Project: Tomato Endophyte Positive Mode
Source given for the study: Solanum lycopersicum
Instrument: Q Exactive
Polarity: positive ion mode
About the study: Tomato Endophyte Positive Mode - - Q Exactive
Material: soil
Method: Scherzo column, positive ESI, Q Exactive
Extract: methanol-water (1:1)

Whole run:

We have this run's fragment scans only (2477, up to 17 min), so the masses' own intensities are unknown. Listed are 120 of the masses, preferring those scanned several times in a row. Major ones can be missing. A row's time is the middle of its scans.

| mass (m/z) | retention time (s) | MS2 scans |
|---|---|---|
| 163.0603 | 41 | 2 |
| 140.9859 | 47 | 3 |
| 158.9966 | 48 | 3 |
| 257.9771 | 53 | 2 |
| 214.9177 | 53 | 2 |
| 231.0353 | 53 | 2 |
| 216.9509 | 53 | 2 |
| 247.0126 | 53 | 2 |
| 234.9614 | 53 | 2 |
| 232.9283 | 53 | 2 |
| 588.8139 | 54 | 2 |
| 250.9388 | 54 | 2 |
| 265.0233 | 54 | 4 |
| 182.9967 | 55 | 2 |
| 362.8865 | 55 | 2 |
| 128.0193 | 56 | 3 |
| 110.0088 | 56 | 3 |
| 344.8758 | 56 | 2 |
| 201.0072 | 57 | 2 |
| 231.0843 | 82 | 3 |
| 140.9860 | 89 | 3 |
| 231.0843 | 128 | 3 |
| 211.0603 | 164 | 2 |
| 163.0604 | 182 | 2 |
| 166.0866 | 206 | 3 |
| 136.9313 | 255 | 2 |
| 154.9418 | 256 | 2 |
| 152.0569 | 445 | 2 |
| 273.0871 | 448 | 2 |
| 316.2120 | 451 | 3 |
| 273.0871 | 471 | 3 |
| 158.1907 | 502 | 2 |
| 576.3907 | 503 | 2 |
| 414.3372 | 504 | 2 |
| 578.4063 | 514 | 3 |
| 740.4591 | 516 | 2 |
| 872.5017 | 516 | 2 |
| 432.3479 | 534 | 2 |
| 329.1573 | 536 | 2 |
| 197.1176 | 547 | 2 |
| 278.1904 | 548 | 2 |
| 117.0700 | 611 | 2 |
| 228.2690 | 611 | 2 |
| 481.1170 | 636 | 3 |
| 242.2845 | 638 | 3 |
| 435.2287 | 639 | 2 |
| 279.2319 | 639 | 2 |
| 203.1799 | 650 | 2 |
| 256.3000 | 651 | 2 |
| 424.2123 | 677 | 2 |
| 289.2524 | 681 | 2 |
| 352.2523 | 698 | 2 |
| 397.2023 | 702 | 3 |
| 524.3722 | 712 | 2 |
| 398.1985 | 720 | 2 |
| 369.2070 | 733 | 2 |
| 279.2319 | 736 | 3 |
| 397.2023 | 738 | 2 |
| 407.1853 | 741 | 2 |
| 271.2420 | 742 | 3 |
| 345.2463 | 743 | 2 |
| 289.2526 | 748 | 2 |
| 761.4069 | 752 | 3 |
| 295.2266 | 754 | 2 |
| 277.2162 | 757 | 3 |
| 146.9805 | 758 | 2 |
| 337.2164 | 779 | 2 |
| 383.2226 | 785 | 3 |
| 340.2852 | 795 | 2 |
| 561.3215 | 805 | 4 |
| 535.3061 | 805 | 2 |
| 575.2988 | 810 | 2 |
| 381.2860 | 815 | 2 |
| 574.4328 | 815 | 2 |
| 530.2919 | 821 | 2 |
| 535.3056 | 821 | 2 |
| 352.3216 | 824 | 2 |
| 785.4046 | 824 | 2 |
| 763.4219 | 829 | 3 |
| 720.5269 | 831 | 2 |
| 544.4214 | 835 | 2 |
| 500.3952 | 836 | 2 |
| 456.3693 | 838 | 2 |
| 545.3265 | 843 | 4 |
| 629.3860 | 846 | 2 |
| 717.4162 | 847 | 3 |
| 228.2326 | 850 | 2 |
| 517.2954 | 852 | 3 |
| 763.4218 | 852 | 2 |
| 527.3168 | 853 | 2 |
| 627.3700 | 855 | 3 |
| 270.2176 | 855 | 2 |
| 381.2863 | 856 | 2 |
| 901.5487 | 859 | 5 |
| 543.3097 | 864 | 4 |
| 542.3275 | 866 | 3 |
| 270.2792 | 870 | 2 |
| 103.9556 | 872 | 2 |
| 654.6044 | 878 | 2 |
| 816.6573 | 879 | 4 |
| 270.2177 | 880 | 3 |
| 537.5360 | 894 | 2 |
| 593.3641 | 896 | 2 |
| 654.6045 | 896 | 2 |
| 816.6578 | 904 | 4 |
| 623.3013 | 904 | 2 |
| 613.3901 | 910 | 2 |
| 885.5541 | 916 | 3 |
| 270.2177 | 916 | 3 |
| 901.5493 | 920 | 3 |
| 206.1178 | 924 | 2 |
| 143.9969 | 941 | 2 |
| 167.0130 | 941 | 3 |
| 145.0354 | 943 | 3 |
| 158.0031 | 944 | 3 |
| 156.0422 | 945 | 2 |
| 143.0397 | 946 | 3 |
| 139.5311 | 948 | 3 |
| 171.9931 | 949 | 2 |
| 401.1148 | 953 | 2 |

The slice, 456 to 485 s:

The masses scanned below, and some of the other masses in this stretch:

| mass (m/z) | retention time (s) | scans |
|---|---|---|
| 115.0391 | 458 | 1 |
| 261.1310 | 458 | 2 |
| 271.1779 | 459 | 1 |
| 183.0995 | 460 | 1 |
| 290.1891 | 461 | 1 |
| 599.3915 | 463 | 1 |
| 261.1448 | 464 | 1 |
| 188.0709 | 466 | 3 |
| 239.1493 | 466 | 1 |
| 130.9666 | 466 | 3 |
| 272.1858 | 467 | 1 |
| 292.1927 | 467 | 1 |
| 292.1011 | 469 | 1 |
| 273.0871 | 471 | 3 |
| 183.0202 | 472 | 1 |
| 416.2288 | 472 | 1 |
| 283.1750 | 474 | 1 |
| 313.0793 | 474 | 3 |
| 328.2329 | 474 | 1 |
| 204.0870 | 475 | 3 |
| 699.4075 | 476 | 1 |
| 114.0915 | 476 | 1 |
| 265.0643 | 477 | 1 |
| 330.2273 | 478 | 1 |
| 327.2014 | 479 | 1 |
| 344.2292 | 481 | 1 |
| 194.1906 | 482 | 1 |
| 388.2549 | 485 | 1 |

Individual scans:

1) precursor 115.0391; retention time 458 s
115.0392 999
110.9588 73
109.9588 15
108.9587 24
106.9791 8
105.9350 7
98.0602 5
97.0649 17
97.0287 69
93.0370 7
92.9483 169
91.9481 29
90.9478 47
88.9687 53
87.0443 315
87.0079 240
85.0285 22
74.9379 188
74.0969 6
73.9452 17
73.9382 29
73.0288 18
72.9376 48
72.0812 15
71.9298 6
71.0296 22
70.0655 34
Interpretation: Precursor loses H2O to 97.0287, CO to 87.0443, C2H4 to 87.0079. By mass alone: 97.0287 C5H5O2+, 87.0443 C4H7O2+, 87.0079 C3H3O3+, 85.0285 C4H5O2+, 73.0288 C3H5O2+.

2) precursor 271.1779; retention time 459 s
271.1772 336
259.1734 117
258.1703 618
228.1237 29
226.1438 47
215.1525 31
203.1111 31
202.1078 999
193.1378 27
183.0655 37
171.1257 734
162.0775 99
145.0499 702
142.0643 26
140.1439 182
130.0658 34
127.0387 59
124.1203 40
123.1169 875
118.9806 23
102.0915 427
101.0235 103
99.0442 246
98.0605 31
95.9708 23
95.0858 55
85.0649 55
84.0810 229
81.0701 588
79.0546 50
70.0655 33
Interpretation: Ion formula probably C12H23N4O3+. This scan alone may not settle the call.
Assigned peaks:
  79.0546 = C6H7+
  81.0701 = C6H9+
  84.0810 = C5H10N+
  85.0649 = C5H9O+
  95.0858 = C7H11+
  99.0442 = C5H7O2+
  101.0235 = C4H5O3+
  102.0915 = C5H12NO+
  123.1169 = C9H15+
  127.0387 = C6H7O3+
  140.1439 = C9H18N+
  271.1772 = precursor

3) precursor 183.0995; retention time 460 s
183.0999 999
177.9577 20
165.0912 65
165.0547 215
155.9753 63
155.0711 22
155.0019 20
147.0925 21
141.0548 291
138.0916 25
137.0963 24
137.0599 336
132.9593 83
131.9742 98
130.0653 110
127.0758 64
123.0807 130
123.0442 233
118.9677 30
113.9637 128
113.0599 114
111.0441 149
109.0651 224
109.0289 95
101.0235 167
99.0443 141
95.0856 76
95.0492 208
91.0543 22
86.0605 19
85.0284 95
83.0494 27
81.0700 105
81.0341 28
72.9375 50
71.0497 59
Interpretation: Ion formula probably C6H11N6O+. This scan alone may not settle the call.

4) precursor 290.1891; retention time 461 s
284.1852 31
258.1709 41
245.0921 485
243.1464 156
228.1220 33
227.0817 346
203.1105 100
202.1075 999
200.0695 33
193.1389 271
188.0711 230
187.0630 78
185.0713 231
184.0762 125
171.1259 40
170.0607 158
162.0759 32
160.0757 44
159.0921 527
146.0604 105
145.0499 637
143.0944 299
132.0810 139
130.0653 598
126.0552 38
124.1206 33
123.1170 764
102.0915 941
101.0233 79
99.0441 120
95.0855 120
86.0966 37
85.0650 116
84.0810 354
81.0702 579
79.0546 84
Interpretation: By mass alone: 132.0810 C9H10N+, 130.0653 C9H8N+, 123.1170 C9H15+, 102.0915 C5H12NO+, 95.0855 C7H11+, 85.0650 C5H9O+, 84.0810 C5H10N+, 81.0702 C6H9+, 79.0546 C6H7+.

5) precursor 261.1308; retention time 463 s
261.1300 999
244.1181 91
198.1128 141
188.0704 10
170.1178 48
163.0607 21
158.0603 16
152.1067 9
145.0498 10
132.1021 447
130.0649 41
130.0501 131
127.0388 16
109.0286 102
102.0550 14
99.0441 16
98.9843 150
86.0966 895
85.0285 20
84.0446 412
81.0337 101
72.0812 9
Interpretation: By mass alone: 132.1021 C6H14NO2+, 86.0966 C5H12N+, 84.0446 C4H6NO+, 81.0337 C5H5O+.

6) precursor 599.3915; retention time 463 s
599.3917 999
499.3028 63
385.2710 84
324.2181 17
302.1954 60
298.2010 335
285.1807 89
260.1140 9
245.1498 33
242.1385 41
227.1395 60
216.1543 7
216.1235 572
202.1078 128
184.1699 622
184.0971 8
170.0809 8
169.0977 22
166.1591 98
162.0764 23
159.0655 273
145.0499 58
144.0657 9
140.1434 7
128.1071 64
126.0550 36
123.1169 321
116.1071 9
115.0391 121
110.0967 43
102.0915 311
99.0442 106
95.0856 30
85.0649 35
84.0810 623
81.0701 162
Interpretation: Ion formula probably C31H55N2O9+.
Assigned peaks:
  81.0701 = C6H9+
  84.0810 = C5H10N+
  85.0649 = C5H9O+
  95.0856 = C7H11+
  99.0442 = C5H7O2+
  102.0915 = C5H12NO+
  110.0967 = C7H12N+
  115.0391 = C5H7O3+
  123.1169 = C9H15+
  126.0550 = C6H8NO2+
  128.1071 = C7H14NO+
  145.0499 = C6H9O4+
  159.0655 = C7H11O4+
  166.1591 = C11H20N+
  184.1699 = C11H22NO+
  202.1078 = C9H16NO4+
  216.1235 = C10H18NO4+
  227.1395 = C11H19N2O3+
  242.1385 = C12H20NO4+
  245.1498 = C11H21N2O4+
  285.1807 = C14H25N2O4+
  298.2010 = C16H28NO4+
  302.1954 = C15H28NO5+
  385.2710 = C20H37N2O5+
  499.3028 = C25H43N2O8+
  599.3917 = precursor

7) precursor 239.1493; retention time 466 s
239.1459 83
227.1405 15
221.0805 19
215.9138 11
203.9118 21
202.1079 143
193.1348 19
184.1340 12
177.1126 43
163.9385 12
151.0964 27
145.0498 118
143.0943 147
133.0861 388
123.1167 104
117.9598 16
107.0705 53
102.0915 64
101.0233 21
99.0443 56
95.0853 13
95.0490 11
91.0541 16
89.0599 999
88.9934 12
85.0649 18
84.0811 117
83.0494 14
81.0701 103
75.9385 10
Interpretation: By mass alone: 133.0861 C6H13O3+, 107.0705 C4H11O3+, 102.0915 C5H12NO+, 89.0599 C4H9O2+, 84.0811 C5H10N+.

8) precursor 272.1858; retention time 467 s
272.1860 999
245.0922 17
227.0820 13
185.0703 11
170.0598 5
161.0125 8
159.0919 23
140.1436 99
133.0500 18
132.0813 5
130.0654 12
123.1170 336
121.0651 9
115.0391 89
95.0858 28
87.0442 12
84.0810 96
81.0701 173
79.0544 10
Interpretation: Tentatively COC(=O)CCC(=O)OC1CC(C)(C)NC(C)(C)C1 or a related isomer (C14H25NO4, [M+H]+).
Assigned peaks:
  81.0701 = C6H9+
  84.0810 = C5H10N+
  95.0858 = C7H11+
  115.0391 = C5H7O3+
  123.1170 = C9H15+
  133.0500 = C5H9O4+
  140.1436 = C9H18N+
  272.1860 = precursor
Candidates for C14H25NO4 [M+H]+, with the chance of each:
  COC(=O)CCC(=O)OC1CC(C)(C)NC(C)(C)C1 0.38
  CC1(C)CC(OC(=O)CCCC(=O)O)CC(C)(C)N1 0.37
  other 0.25

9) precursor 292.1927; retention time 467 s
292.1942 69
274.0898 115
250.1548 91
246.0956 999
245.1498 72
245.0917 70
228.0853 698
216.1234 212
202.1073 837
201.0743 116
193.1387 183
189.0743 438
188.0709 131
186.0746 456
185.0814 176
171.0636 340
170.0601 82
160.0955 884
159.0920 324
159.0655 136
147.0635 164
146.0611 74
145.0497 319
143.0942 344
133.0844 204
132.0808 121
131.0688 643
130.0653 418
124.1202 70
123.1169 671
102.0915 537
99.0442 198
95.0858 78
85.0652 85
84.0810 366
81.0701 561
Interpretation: By mass alone: 132.0808 C9H10N+, 130.0653 C9H8N+, 123.1169 C9H15+, 102.0915 C5H12NO+, 99.0442 C5H7O2+, 95.0858 C7H11+, 85.0652 C5H9O+, 84.0810 C5H10N+, 81.0701 C6H9+.

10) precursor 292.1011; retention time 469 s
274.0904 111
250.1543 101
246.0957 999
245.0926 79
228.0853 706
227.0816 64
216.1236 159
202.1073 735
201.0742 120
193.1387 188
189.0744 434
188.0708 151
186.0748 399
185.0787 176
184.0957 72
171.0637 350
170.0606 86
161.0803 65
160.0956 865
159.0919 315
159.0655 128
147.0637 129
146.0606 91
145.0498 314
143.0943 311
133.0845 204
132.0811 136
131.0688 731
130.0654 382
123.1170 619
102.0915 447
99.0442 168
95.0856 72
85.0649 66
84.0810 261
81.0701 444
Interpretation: The ion is C14H15N2O5+. The selected precursor is its M+1 isotope peak.

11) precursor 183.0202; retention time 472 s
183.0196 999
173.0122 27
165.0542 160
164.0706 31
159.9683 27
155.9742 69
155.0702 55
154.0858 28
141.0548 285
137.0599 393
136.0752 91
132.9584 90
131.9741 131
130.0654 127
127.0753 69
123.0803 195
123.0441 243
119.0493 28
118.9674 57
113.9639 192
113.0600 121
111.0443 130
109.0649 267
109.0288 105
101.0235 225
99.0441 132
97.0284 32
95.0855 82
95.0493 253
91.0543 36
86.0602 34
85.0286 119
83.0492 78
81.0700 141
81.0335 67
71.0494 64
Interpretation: By mass alone: 109.0288 C6H5O2+, 95.0493 C6H7O+, 91.0543 C7H7+, 83.0492 C5H7O+, 81.0335 C5H5O+, 71.0494 C4H7O+.

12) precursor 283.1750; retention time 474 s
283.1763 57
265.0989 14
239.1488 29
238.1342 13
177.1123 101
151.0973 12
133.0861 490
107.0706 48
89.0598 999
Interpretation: The ion is C12H27O7+.
Assigned peaks:
  89.0598 = C4H9O2+
  107.0706 = C4H11O3+
  133.0861 = C6H13O3+
  177.1123 = C8H17O4+
  283.1763 = precursor

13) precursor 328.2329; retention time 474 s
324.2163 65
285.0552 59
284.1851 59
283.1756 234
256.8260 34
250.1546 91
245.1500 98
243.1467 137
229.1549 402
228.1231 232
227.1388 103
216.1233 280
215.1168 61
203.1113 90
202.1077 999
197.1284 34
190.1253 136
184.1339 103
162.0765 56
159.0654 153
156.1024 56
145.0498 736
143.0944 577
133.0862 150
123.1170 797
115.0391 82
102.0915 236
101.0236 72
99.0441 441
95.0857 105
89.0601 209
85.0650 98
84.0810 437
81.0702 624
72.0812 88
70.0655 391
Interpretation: Ion formula probably C14H34NO7+. Likely class: Organooxygen compounds. This scan alone may not settle the call.
Assigned peaks:
  81.0702 = C6H9+
  85.0650 = C5H9O+
  89.0601 = C4H9O2+
  95.0857 = C7H11+
  99.0441 = C5H7O2+
  101.0236 = C4H5O3+
  115.0391 = C5H7O3+
  123.1170 = C9H15+
  133.0862 = C6H13O3+
  145.0498 = C6H9O4+
  156.1024 = C8H14NO2+
  159.0654 = C7H11O4+
  162.0765 = C6H12NO4+
  283.1756 = C12H27O7+ loss of C2H7N

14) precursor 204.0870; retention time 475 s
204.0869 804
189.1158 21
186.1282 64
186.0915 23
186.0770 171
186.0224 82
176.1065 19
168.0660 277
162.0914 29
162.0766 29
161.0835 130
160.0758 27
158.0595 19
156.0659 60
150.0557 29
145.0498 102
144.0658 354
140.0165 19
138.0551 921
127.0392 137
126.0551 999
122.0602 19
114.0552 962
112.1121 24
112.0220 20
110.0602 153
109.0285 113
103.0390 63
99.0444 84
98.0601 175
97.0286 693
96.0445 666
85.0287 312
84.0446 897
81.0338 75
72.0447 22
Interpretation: [M+H-H2O]+ of C8H15NO6; probably N-acetylglucosamine, CC(=O)NC1C(O)OC(CO)C(O)C1O or a near isomer. Likely class: Organooxygen compounds.
Assigned peaks:
  81.0338 = C5H5O+
  84.0446 = C4H6NO+
  85.0287 = C4H5O2+
  96.0445 = C5H6NO+
  97.0286 = C5H5O2+
  98.0601 = C5H8NO+
  99.0444 = C5H7O2+
  103.0390 = C4H7O3+
  109.0285 = C6H5O2+
  110.0602 = C6H8NO+ loss of C2H6O4
  114.0552 = C5H8NO2+ loss of C3H6O3
  126.0551 = C6H8NO2+ loss of C2H6O3
  127.0392 = C6H7O3+ loss of C2H7NO2
  138.0551 = C7H8NO2+
  144.0658 = C6H10NO3+ loss of C2H4O2
  145.0498 = C6H9O4+ loss of C2H5NO
  156.0659 = C7H10NO3+ loss of CH4O2
  168.0660 = C8H10NO3+ loss of 2 H2O
  186.0770 = C8H12NO4+ loss of H2O
  204.0869 = precursor
Candidates, with the chance of each:
  N-acetylglucosamine, CC(=O)NC1C(O)OC(CO)C(O)C1O as [M+H-H2O]+ 0.37
  N-Acetyl-D-Mannosamine, CC(=O)NC(C=O)C(O)C(O)C(O)CO as [M+H-H2O]+ 0.08
  CC1=NC2C(O1)OC(CO)C(O)C2O as [M+H]+ 0.05
  CC(=O)NC1C(O)C(O)OC(CO)C1O as [M+H-H2O]+ 0.03
  other 0.47

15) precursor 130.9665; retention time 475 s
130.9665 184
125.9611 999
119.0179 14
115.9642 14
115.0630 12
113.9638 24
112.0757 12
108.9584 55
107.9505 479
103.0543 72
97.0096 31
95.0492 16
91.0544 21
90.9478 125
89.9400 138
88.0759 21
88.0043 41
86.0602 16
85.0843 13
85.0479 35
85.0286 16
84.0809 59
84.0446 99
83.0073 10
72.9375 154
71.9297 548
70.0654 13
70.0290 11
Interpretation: Reads as inorganic or metal-containing ion.

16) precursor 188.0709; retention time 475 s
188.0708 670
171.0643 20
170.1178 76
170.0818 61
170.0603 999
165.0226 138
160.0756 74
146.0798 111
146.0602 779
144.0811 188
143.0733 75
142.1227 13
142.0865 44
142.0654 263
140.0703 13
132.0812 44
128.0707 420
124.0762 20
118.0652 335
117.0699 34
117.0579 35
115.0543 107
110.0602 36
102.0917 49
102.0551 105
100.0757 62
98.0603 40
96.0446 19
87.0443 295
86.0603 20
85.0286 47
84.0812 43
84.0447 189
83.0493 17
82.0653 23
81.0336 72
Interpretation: The ion is C11H10NO2+.
Assigned peaks:
  81.0336 = C5H5O+
  84.0447 = C4H6NO+
  85.0286 = C4H5O2+
  115.0543 = C9H7+ loss of C2H3NO2
  118.0652 = C8H8N+ loss of C3H2O2
  132.0812 = C9H10N+ loss of C2O2
  142.0654 = C10H8N+ loss of CH2O2
  144.0811 = C10H10N+ loss of CO2
  146.0602 = C9H8NO+ loss of C2H2O
  160.0756 = C10H10NO+ loss of CO
  170.0603 = C11H8NO+ loss of H2O
  188.0708 = precursor

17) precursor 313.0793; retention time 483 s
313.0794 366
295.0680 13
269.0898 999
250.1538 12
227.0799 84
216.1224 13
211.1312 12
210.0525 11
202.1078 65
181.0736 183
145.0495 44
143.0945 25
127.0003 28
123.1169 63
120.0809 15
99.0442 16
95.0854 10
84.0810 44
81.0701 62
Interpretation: [M+Na]+ of C14H14N2O5; probably Malonyltryptophan, O=C(O)CC(=O)NC(Cc1c[nH]c2ccccc12)C(=O)O or a near isomer. Likely class: Carboxylic acids and derivatives.
Assigned peaks:
  81.0701 = C6H9+
  84.0810 = C5H10N+
  145.0495 = C6H9O4+
  181.0736 = C10H10N2Na+
  227.0799 = C11H12N2NaO2+ loss of C3H2O3
  269.0898 = C13H14N2NaO3+ loss of CO2
  313.0794 = precursor
Candidates for C14H14N2O5 [M+Na]+, with the chance of each:
  Malonyltryptophan, O=C(O)CC(=O)NC(Cc1c[nH]c2ccccc12)C(=O)O 0.30
  other 0.70

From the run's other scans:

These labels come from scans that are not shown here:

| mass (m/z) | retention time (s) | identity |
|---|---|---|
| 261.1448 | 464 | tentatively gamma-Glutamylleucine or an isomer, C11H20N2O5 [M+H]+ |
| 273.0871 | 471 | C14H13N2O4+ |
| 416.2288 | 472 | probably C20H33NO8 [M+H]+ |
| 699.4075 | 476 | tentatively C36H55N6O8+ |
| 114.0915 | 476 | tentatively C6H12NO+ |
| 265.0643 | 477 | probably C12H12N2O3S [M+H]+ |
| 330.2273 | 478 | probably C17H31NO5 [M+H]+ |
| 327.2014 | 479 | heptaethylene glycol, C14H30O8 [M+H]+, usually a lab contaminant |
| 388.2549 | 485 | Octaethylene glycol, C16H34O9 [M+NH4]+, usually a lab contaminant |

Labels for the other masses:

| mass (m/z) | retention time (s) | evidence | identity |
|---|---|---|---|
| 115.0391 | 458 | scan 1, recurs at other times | not assigned (perhaps background, or a peak's tail) |
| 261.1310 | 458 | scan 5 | not assigned |
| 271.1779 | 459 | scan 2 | tentatively C12H23N4O3+ |
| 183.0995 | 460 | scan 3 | tentatively C6H11N6O+ |
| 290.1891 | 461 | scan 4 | not assigned |
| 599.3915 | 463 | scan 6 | tentatively C31H55N2O9+ |
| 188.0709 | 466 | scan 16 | C11H10NO2+ |
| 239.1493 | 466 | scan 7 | not assigned |
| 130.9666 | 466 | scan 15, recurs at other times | probably an inorganic or metal-containing ion (perhaps background, or a peak's tail) |
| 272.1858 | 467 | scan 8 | tentatively COC(=O)CCC(=O)OC1CC(C)(C)NC(C)(C)C1 or an isomer, C14H25NO4 [M+H]+, usually a lab contaminant |
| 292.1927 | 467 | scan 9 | not assigned |
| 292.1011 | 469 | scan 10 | perhaps an isotope peak of C14H15N2O5+ |
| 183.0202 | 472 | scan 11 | not assigned |
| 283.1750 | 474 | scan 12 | C12H27O7+ |
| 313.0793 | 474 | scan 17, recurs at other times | likely Malonyltryptophan or an isomer, C14H14N2O5 [M+Na]+ (perhaps background, or a peak's tail) |
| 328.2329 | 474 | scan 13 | tentatively C14H34NO7+ |
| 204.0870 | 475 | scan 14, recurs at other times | likely N-acetylglucosamine or an isomer, C8H15NO6 [M+H-H2O]+ (perhaps background, or a peak's tail) |
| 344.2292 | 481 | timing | probably [M+NH4]+ of the molecule that gives 327.2014 (heptaethylene glycol), usually a lab contaminant |
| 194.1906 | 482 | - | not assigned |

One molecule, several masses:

- At 479 s, 2 masses probably come from one molecule, heptaethylene glycol (C14H30O8), usually a lab contaminant: 327.2014 [M+H]+ and 344.2292 [M+NH4]+.